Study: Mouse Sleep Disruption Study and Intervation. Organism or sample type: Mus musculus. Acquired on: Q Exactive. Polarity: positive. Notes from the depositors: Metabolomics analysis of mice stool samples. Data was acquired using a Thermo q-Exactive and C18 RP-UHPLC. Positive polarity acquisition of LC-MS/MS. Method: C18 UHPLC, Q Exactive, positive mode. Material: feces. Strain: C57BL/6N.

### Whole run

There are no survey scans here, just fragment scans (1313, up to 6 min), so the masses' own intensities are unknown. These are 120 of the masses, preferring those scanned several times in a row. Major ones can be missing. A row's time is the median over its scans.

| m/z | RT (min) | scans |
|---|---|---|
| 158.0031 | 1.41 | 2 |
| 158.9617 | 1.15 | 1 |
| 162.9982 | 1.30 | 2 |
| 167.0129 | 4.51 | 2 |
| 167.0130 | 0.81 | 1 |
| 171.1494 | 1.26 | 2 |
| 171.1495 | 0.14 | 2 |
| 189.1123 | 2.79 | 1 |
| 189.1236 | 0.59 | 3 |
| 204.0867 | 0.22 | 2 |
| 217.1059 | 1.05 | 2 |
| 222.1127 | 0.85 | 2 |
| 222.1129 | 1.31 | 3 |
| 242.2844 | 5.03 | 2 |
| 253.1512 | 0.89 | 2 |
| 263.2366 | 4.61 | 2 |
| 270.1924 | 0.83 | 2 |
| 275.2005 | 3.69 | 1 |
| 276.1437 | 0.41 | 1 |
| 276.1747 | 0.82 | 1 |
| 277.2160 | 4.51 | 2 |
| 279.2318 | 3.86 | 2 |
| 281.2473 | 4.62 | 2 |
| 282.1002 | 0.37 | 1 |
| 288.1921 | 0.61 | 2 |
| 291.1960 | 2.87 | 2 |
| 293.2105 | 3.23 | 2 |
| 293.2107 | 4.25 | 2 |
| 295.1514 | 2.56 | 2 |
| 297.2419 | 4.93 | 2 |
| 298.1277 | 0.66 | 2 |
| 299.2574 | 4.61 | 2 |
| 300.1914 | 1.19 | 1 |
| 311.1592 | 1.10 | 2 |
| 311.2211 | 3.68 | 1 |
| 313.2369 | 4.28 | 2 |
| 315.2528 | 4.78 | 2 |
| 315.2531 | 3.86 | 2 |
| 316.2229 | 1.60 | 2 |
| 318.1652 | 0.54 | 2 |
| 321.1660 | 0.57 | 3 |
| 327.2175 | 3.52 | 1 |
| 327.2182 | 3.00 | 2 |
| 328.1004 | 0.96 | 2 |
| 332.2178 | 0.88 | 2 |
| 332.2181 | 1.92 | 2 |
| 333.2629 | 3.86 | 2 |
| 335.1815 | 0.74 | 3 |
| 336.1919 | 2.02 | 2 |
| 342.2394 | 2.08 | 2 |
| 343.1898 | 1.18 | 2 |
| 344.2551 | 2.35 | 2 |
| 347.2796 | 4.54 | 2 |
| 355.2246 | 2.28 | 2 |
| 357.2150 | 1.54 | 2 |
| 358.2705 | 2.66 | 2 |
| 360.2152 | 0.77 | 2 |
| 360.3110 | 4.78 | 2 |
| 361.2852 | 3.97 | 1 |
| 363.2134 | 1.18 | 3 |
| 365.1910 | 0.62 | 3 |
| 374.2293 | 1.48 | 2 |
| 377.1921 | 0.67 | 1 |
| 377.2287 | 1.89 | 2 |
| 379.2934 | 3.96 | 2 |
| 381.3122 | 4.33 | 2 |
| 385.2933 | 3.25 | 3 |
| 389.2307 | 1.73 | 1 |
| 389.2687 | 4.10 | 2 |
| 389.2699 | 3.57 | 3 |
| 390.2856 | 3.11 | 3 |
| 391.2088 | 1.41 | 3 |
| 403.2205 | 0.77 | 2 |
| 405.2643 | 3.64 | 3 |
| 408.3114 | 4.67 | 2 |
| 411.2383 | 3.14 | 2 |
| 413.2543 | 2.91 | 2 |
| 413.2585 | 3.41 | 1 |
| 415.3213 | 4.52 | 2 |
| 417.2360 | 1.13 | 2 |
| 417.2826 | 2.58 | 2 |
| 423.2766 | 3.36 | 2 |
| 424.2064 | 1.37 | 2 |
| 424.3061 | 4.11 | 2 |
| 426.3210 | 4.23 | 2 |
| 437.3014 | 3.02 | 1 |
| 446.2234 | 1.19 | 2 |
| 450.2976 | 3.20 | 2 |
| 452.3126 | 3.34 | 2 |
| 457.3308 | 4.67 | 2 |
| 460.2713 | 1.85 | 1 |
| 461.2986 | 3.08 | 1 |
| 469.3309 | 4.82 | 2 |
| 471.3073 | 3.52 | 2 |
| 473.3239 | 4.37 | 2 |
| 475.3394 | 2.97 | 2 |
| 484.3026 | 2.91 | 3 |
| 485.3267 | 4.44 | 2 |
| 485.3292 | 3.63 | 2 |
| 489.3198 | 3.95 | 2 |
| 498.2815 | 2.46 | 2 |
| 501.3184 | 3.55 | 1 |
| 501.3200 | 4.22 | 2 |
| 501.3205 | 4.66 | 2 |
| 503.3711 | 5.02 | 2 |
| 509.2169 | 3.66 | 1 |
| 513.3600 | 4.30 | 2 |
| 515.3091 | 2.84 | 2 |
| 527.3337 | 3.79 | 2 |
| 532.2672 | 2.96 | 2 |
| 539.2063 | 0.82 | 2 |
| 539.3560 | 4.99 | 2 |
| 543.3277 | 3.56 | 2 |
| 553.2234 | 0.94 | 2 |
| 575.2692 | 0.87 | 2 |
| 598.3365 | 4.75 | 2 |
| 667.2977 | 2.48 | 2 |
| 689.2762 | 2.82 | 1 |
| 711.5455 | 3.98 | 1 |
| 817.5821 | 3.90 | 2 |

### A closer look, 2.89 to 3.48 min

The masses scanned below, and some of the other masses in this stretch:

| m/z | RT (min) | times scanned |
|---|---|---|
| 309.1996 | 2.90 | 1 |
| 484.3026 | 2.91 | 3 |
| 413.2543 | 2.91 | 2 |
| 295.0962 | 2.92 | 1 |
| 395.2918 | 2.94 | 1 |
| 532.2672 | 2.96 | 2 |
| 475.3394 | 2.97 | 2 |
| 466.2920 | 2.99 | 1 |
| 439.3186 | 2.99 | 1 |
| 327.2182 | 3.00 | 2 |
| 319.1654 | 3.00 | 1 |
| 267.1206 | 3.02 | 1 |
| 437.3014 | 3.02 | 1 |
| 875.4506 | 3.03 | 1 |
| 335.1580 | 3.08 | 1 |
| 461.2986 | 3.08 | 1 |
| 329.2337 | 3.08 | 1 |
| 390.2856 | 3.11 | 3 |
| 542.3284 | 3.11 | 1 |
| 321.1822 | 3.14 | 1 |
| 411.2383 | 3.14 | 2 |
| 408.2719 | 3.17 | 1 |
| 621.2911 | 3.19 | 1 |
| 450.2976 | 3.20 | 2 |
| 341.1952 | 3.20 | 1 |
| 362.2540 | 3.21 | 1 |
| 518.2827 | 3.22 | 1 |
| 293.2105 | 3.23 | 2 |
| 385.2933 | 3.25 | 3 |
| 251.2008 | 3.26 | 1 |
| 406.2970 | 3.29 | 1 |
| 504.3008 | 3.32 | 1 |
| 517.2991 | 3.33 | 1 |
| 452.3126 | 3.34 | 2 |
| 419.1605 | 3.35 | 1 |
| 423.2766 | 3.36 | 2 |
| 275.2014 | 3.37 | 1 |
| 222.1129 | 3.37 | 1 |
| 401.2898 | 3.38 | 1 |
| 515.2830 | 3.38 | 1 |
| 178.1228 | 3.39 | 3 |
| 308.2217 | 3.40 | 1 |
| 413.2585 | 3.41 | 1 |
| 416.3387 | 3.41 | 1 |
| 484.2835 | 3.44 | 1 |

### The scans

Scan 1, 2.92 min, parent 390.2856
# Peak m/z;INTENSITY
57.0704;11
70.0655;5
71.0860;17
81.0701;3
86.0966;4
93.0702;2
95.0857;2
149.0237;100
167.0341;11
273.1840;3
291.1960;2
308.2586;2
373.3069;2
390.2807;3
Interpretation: Ion formula probably C20H40NO6+. This scan alone may not settle the call. Confidence 0.69.
Peak assignments:
167.0341 = C8H7O4+
149.0237 = C8H5O3+
71.0860 = C5H11+
57.0704 = C4H9+

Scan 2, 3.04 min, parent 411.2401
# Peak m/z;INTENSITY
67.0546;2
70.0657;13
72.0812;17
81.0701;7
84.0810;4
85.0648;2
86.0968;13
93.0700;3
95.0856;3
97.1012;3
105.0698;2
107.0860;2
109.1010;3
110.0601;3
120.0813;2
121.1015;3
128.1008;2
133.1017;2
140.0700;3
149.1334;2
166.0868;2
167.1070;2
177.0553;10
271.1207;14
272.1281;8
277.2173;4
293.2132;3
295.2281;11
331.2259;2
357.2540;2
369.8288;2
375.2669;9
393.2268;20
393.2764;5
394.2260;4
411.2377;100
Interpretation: Fragments with one fitting formula: 149.1334 C11H17+, 133.1017 C10H13+, 121.1015 C9H13+, 120.0813 C8H10N+, 109.1010 C8H13+, 107.0860 C8H11+, 105.0698 C8H9+, 97.1012 C7H13+, 95.0856 C7H11+, 93.0700 C7H9+, 86.0968 C5H12N+, 84.0810 C5H10N+, 81.0701 C6H9+, 72.0812 C4H10N+, 70.0657 C4H8N+, 67.0546 C5H7+. Often a marker: 86.0968 (leucine or isoleucine immonium), 84.0810 (lysine or pipecolate immonium), 70.0657 (proline immonium); isomers are possible. Tentative formulas, best first: C23H31N4O3+, score 0.22. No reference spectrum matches.

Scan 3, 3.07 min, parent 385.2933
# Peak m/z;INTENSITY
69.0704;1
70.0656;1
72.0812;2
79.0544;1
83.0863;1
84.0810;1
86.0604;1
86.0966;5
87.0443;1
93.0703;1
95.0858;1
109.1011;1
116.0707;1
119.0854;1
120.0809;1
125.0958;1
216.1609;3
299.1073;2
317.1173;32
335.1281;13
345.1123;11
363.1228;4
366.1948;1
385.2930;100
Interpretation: Fragments with one fitting formula: 86.0966 C5H12N+, 72.0812 C4H10N+. Often a marker: 86.0966 (leucine or isoleucine immonium); isomers are possible. Formula: undetermined. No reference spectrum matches.

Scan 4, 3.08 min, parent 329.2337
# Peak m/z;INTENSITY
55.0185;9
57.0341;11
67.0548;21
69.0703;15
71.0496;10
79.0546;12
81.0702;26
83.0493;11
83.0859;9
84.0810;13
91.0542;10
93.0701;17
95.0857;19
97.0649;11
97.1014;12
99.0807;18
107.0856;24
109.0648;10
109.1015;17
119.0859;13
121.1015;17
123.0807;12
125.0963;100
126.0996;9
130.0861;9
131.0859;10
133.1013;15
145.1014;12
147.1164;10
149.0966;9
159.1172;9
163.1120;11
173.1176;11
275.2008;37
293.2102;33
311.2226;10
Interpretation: Neutral losses: H2O to 311.2226, 3 H2O to 275.2008. Fragments with one fitting formula: 121.1015 C9H13+, 119.0859 C9H11+, 109.1015 C8H13+, 107.0856 C8H11+, 97.1014 C7H13+, 95.0857 C7H11+, 93.0701 C7H9+, 91.0542 C7H7+, 84.0810 C5H10N+, 83.0859 C6H11+, 81.0702 C6H9+, 79.0546 C6H7+, 71.0496 C4H7O+, 69.0703 C5H9+, 67.0548 C5H7+, 57.0341 C3H5O+, 55.0185 C3H3O+. Formula: undetermined. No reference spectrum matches.

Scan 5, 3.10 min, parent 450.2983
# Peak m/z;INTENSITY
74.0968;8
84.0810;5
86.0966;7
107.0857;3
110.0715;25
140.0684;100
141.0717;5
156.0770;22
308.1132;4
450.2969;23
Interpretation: The ion is C24H40N3O5+. This scan alone may not settle the call. Some main peaks are unassigned, so the spectrum may be mixed.

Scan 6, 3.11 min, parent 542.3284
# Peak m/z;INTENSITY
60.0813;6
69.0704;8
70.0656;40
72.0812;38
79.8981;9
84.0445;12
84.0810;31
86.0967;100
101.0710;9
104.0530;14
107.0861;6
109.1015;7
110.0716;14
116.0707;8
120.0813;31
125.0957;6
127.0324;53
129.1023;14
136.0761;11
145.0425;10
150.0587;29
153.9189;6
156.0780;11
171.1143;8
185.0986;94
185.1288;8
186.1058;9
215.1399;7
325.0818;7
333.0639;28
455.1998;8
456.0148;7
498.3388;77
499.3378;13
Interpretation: Neutral losses: CO2 to 498.3388. Fragments with one fitting formula: 136.0761 C8H10NO+, 120.0813 C8H10N+, 116.0707 C5H10NO2+, 109.1015 C8H13+, 107.0861 C8H11+, 101.0710 C4H9N2O+, 86.0967 C5H12N+, 84.0810 C5H10N+, 84.0445 C4H6NO+, 72.0812 C4H10N+, 70.0656 C4H8N+, 69.0704 C5H9+, 60.0813 C3H10N+. Often a marker: 120.0813 (phenylalanine immonium), 86.0967 (leucine or isoleucine immonium), 84.0810 (lysine or pipecolate immonium); isomers are possible. Formula: undetermined. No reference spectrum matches.

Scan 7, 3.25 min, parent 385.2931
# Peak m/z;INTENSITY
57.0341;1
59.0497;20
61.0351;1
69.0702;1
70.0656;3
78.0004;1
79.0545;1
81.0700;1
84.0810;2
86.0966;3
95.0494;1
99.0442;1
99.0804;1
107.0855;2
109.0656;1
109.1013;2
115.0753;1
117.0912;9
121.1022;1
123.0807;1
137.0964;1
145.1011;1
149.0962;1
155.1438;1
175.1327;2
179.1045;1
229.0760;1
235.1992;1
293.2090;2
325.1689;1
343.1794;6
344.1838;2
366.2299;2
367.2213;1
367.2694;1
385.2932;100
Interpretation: Fragments with one fitting formula: 121.1022 C9H13+, 109.1013 C8H13+, 109.0656 C7H9O+, 107.0855 C8H11+, 86.0966 C5H12N+, 84.0810 C5H10N+, 81.0700 C6H9+, 70.0656 C4H8N+, 59.0497 C3H7O+, 57.0341 C3H5O+. Often a marker: 86.0966 (leucine or isoleucine immonium), 70.0656 (proline immonium); isomers are possible. Formula: undetermined. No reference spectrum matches.

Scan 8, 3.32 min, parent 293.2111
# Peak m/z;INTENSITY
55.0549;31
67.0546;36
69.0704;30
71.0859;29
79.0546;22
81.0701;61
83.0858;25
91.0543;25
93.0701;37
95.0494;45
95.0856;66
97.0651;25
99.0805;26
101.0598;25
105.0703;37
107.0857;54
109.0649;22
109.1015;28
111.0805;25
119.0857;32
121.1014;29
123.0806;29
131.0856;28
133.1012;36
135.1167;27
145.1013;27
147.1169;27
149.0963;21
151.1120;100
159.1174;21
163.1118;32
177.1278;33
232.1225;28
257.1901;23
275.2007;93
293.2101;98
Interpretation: The ion is C18H29O3+. Confidence 1.00. Class: Fatty Acyls.
Peak assignments:
293.2101 = C18H29O3+ (precursor)
275.2007 = C18H27O2+ loss of H2O
257.1901 = C18H25O+ loss of 2 H2O
177.1278 = C12H17O+
163.1118 = C11H15O+
159.1174 = C12H15+
151.1120 = C10H15O+
149.0963 = C10H13O+
147.1169 = C11H15+
145.1013 = C11H13+
135.1167 = C10H15+
133.1012 = C10H13+
131.0856 = C10H11+
123.0806 = C8H11O+
121.1014 = C9H13+
119.0857 = C9H11+
111.0805 = C7H11O+
109.1015 = C8H13+
109.0649 = C7H9O+
107.0857 = C8H11+
105.0703 = C8H9+
101.0598 = C5H9O2+
99.0805 = C6H11O+
97.0651 = C6H9O+
95.0856 = C7H11+
95.0494 = C6H7O+
93.0701 = C7H9+
91.0543 = C7H7+
83.0858 = C6H11+
81.0701 = C6H9+
79.0546 = C6H7+
71.0859 = C5H11+
69.0704 = C5H9+
67.0546 = C5H7+
55.0549 = C4H7+

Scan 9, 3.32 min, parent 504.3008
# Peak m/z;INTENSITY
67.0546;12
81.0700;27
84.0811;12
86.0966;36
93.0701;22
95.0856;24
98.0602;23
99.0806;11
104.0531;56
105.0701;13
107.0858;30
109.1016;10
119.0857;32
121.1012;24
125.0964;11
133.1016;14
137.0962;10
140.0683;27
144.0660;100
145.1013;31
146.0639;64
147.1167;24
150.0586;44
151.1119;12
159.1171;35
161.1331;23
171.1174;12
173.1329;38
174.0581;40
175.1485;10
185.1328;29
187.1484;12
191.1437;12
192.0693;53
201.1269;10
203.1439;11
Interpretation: Ion C25H46NO7S+, likely [M+H]+ of C25H45NO7S; structure open. Confidence 0.72.
Peak assignments:
203.1439 = C14H19O+
201.1269 = C14H17O+
192.0693 = C7H14NO3S+
191.1437 = C13H19O+
187.1484 = C14H19+
185.1328 = C14H17+
175.1485 = C13H19+
174.0581 = C7H12NO2S+
173.1329 = C13H17+
171.1174 = C13H15+
161.1331 = C12H17+
159.1171 = C12H15+
151.1119 = C10H15O+
150.0586 = C5H12NO2S+
147.1167 = C11H15+
146.0639 = C6H12NOS+
145.1013 = C11H13+
144.0660 = C6H10NO3+
137.0962 = C9H13O+
133.1016 = C10H13+
125.0964 = C8H13O+
121.1012 = C9H13+
119.0857 = C9H11+
109.1016 = C8H13+
107.0858 = C8H11+
105.0701 = C8H9+
104.0531 = C4H10NS+
99.0806 = C6H11O+
98.0602 = C5H8NO+
95.0856 = C7H11+
93.0701 = C7H9+
86.0966 = C5H12N+
84.0811 = C5H10N+
81.0700 = C6H9+
67.0546 = C5H7+

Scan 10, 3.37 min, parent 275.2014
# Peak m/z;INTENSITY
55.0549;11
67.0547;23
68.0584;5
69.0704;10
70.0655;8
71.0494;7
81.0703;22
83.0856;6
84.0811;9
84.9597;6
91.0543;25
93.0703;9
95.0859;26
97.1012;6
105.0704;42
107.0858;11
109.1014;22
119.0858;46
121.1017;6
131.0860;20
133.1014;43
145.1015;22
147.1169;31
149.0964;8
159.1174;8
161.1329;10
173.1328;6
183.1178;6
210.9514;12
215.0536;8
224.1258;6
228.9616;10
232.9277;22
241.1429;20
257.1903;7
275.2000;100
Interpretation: Level 4: C18H27O2+.
Peak assignments:
275.2000 = C18H27O2+ (precursor)
257.1903 = C18H25O+ loss of H2O
173.1328 = C13H17+
161.1329 = C12H17+
159.1174 = C12H15+
149.0964 = C10H13O+
147.1169 = C11H15+
145.1015 = C11H13+
133.1014 = C10H13+
131.0860 = C10H11+
121.1017 = C9H13+
119.0858 = C9H11+
109.1014 = C8H13+
107.0858 = C8H11+
105.0704 = C8H9+
97.1012 = C7H13+
95.0859 = C7H11+
93.0703 = C7H9+
91.0543 = C7H7+
83.0856 = C6H11+
81.0703 = C6H9+
71.0494 = C4H7O+
69.0704 = C5H9+
67.0547 = C5H7+
55.0549 = C4H7+

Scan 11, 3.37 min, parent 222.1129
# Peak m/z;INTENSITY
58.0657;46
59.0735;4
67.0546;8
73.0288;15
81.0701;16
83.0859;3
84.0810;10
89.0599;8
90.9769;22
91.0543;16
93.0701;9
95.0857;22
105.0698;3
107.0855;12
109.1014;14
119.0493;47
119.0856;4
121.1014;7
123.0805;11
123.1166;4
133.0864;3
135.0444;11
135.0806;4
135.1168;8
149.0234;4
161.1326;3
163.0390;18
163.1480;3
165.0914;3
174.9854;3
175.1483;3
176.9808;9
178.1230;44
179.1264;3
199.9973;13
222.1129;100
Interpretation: Ion formula probably C12H16NO3+. Confidence 0.74.
Peak assignments:
222.1129 = C12H16NO3+ (precursor)
178.1230 = C11H16NO+ loss of CO2
165.0914 = C10H13O2+ loss of C2H3NO
163.0390 = C9H7O3+ loss of C3H9N
149.0234 = C8H5O3+ loss of C4H11N
135.1168 = C10H15+ loss of C2HNO3
135.0806 = C9H11O+ loss of C3H5NO2
135.0444 = C8H7O2+ loss of C4H9NO
123.1166 = C9H15+ loss of C3HNO3
123.0805 = C8H11O+ loss of C4H5NO2
121.1014 = C9H13+
119.0856 = C9H11+
119.0493 = C8H7O+
109.1014 = C8H13+
107.0855 = C8H11+
105.0698 = C8H9+
95.0857 = C7H11+
93.0701 = C7H9+
91.0543 = C7H7+
84.0810 = C5H10N+
83.0859 = C6H11+
81.0701 = C6H9+
73.0288 = C3H5O2+
67.0546 = C5H7+
58.0657 = C3H8N+

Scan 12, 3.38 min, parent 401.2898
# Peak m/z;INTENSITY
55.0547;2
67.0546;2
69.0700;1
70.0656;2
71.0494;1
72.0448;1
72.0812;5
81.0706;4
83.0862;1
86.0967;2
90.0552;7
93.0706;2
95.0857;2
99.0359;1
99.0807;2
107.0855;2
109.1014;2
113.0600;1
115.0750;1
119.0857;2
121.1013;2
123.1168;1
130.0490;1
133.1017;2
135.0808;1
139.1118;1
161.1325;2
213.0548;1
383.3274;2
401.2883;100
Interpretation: Fragments with one fitting formula: 161.1325 C12H17+, 133.1017 C10H13+, 123.1168 C9H15+, 121.1013 C9H13+, 119.0857 C9H11+, 109.1014 C8H13+, 107.0855 C8H11+, 95.0857 C7H11+, 93.0706 C7H9+, 90.0552 C3H8NO2+, 86.0967 C5H12N+, 83.0862 C6H11+, 81.0706 C6H9+, 72.0812 C4H10N+, 72.0448 C3H6NO+, 70.0656 C4H8N+, 69.0700 C5H9+, 67.0546 C5H7+, 55.0547 C4H7+. Often a marker: 86.0967 (leucine or isoleucine immonium), 70.0656 (proline immonium); isomers are possible. Formula: undetermined. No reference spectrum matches.

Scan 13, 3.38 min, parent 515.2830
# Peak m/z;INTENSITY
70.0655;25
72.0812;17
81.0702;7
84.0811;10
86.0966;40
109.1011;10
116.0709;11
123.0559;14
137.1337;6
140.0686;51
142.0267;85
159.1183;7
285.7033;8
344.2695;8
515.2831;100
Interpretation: Fragments with one fitting formula: 116.0709 C5H10NO2+, 109.1011 C8H13+, 86.0966 C5H12N+, 84.0811 C5H10N+, 81.0702 C6H9+, 72.0812 C4H10N+, 70.0655 C4H8N+. Often a marker: 86.0966 (leucine or isoleucine immonium), 70.0655 (proline immonium); isomers are possible. Formula: undetermined. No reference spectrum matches.

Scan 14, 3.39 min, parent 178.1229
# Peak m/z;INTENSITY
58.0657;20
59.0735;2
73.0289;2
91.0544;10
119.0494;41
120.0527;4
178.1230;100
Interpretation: The ion is C11H16NO+. Confidence 1.00. Class: Benzene and substituted derivatives.
Peak assignments:
178.1230 = C11H16NO+ (precursor)
119.0494 = C8H7O+ loss of C3H9N
91.0544 = C7H7+ loss of C4H9NO
58.0657 = C3H8N+
Chance of each structure for C11H16NO [M]+:
(3-formylphenyl)methyl-trimethylazanium, C[N+](C)(C)Cc1cccc(C=O)c1 0.18
(2-formylphenyl)methyl-trimethylazanium, C[N+](C)(C)Cc1ccccc1C=O 0.18
trimethyl(phenacyl)azanium, C[N+](C)(C)CC(=O)c1ccccc1 0.16
(4-formylphenyl)methyl-trimethylazanium, C[N+](C)(C)Cc1ccc(C=O)cc1 0.04
something else 0.44

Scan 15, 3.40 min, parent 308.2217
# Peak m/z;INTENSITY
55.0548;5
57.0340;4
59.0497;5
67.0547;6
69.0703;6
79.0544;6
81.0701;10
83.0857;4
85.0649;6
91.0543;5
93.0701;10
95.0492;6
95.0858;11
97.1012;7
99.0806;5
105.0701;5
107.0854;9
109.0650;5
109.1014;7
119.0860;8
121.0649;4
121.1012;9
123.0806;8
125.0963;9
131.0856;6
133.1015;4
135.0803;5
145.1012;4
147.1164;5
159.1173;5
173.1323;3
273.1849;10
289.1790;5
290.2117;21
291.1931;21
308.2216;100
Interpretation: The ion is C18H30NO3+. Confidence 0.99.
Peak assignments:
308.2216 = C18H30NO3+ (precursor)
290.2117 = C18H28NO2+ loss of H2O
273.1849 = C18H25O2+ loss of H2O + NH3
173.1323 = C13H17+
159.1173 = C12H15+
147.1164 = C11H15+
145.1012 = C11H13+
135.0803 = C9H11O+
133.1015 = C10H13+
131.0856 = C10H11+
125.0963 = C8H13O+
123.0806 = C8H11O+
121.1012 = C9H13+
121.0649 = C8H9O+
119.0860 = C9H11+
109.1014 = C8H13+
109.0650 = C7H9O+
107.0854 = C8H11+
105.0701 = C8H9+
99.0806 = C6H11O+
97.1012 = C7H13+
95.0858 = C7H11+
95.0492 = C6H7O+
93.0701 = C7H9+
91.0543 = C7H7+
85.0649 = C5H9O+
83.0857 = C6H11+
81.0701 = C6H9+
79.0544 = C6H7+
69.0703 = C5H9+
67.0547 = C5H7+
59.0497 = C3H7O+
57.0340 = C3H5O+
55.0548 = C4H7+

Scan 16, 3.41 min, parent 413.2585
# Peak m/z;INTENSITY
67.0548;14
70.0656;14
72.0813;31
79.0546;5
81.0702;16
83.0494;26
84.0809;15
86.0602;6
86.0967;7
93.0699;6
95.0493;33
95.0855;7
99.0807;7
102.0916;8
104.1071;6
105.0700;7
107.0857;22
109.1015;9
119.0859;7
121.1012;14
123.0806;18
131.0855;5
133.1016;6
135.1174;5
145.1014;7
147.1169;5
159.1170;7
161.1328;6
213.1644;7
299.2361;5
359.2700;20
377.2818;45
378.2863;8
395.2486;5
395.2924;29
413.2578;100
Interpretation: Neutral losses: H2O to 395.2486, HCl to 377.2818. Fragments with one fitting formula: 161.1328 C12H17+, 159.1170 C12H15+, 147.1169 C11H15+, 145.1014 C11H13+, 135.1174 C10H15+, 133.1016 C10H13+, 131.0855 C10H11+, 121.1012 C9H13+, 119.0859 C9H11+, 109.1015 C8H13+, 107.0857 C8H11+, 105.0700 C8H9+, 104.1071 C5H14NO+, 95.0855 C7H11+, 93.0699 C7H9+, 86.0967 C5H12N+, 86.0602 C4H8NO+, 84.0809 C5H10N+, 81.0702 C6H9+, 79.0546 C6H7+, 72.0813 C4H10N+, 70.0656 C4H8N+, 67.0548 C5H7+. Often a marker: 86.0967 (leucine or isoleucine immonium), 84.0809 (lysine or pipecolate immonium), 70.0656 (proline immonium); isomers are possible. Formula: undetermined. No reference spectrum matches.

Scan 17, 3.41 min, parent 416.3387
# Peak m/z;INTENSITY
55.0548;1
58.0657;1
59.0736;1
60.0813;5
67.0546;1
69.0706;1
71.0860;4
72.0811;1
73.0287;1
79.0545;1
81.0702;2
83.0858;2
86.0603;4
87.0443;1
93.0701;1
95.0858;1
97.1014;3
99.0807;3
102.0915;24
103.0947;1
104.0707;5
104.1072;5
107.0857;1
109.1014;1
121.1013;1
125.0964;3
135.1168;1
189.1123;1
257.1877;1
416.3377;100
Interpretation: Ion formula probably C23H46NO5+. Confidence 0.85.
Peak assignments:
416.3377 = C23H46NO5+ (precursor)
189.1123 = C9H17O4+
125.0964 = C8H13O+
121.1013 = C9H13+
109.1014 = C8H13+
107.0857 = C8H11+
104.1072 = C5H14NO+
104.0707 = C4H10NO2+
102.0915 = C5H12NO+
99.0807 = C6H11O+
97.1014 = C7H13+
95.0858 = C7H11+
87.0443 = C4H7O2+
86.0603 = C4H8NO+
83.0858 = C6H11+
81.0702 = C6H9+
72.0811 = C4H10N+
71.0860 = C5H11+
69.0706 = C5H9+
67.0546 = C5H7+
60.0813 = C3H10N+
55.0548 = C4H7+

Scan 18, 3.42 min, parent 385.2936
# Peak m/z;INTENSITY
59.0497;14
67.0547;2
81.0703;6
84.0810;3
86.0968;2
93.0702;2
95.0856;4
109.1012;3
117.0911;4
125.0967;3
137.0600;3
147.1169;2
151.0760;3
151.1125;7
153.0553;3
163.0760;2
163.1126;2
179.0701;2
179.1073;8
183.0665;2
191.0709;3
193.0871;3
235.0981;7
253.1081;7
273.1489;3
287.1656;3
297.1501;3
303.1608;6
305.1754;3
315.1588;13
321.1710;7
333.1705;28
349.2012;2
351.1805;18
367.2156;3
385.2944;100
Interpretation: Ion formula probably C20H42NaO5+. This ion alone may not settle the call.

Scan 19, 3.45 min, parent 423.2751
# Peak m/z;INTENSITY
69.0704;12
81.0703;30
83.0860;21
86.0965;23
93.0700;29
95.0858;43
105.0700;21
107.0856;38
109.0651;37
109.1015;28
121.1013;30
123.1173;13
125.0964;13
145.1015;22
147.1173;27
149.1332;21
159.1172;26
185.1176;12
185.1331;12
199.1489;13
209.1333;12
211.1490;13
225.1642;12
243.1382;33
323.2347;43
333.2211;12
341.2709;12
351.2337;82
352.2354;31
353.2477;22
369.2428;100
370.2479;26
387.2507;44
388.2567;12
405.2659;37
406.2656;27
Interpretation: Neutral losses: H2O to 405.2659, 3 H2O to 369.2428. Fragments with one fitting formula: 159.1172 C12H15+, 149.1332 C11H17+, 147.1173 C11H15+, 145.1015 C11H13+, 123.1173 C9H15+, 121.1013 C9H13+, 109.1015 C8H13+, 107.0856 C8H11+, 105.0700 C8H9+, 95.0858 C7H11+, 93.0700 C7H9+, 86.0965 C5H12N+, 83.0860 C6H11+, 81.0703 C6H9+, 69.0704 C5H9+. Often a marker: 86.0965 (leucine or isoleucine immonium); isomers are possible. Formula: undetermined. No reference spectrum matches.

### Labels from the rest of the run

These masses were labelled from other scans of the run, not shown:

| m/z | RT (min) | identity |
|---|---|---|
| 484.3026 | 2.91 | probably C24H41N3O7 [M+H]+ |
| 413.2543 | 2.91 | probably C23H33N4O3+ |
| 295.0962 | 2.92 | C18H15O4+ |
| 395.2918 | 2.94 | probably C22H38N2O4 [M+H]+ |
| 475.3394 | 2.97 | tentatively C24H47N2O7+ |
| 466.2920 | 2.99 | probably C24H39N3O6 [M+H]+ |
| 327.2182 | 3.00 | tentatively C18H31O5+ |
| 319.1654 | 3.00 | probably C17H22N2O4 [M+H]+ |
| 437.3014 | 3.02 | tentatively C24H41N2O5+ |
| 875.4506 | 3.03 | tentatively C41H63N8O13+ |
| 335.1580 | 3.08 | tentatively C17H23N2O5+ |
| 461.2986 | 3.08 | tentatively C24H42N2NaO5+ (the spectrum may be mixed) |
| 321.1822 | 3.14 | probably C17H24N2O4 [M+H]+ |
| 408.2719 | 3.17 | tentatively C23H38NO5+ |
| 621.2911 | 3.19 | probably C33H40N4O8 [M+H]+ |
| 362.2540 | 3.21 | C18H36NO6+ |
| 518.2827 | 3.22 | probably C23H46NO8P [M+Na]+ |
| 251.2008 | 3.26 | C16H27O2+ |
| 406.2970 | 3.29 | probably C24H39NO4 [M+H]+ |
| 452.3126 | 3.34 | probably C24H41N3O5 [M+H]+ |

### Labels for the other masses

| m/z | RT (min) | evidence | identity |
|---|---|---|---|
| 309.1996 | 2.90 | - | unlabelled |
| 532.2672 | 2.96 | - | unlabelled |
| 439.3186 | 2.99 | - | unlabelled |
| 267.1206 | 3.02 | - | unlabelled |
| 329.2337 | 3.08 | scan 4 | unlabelled |
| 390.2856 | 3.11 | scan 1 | tentatively C20H40NO6+ |
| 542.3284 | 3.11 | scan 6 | unlabelled |
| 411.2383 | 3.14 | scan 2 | unlabelled |
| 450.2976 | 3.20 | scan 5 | probably C24H40N3O5+ (the spectrum may be mixed) |
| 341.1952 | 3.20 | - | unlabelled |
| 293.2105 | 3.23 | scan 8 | C18H29O3+ |
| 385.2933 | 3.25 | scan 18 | tentatively C20H42NaO5+ |
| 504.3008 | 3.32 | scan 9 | probably C25H45NO7S [M+H]+ |
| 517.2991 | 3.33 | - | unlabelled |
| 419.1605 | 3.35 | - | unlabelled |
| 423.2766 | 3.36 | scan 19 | unlabelled |
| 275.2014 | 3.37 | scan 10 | C18H27O2+ |
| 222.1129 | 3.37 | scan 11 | tentatively C12H16NO3+ |
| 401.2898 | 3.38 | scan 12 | unlabelled |
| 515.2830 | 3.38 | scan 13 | unlabelled |
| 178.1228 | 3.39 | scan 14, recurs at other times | C11H16NO+ (perhaps background, or a peak's tail) |
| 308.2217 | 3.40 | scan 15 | C18H30NO3+ |
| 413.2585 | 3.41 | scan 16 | unlabelled |
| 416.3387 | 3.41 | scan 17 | tentatively C23H46NO5+ |
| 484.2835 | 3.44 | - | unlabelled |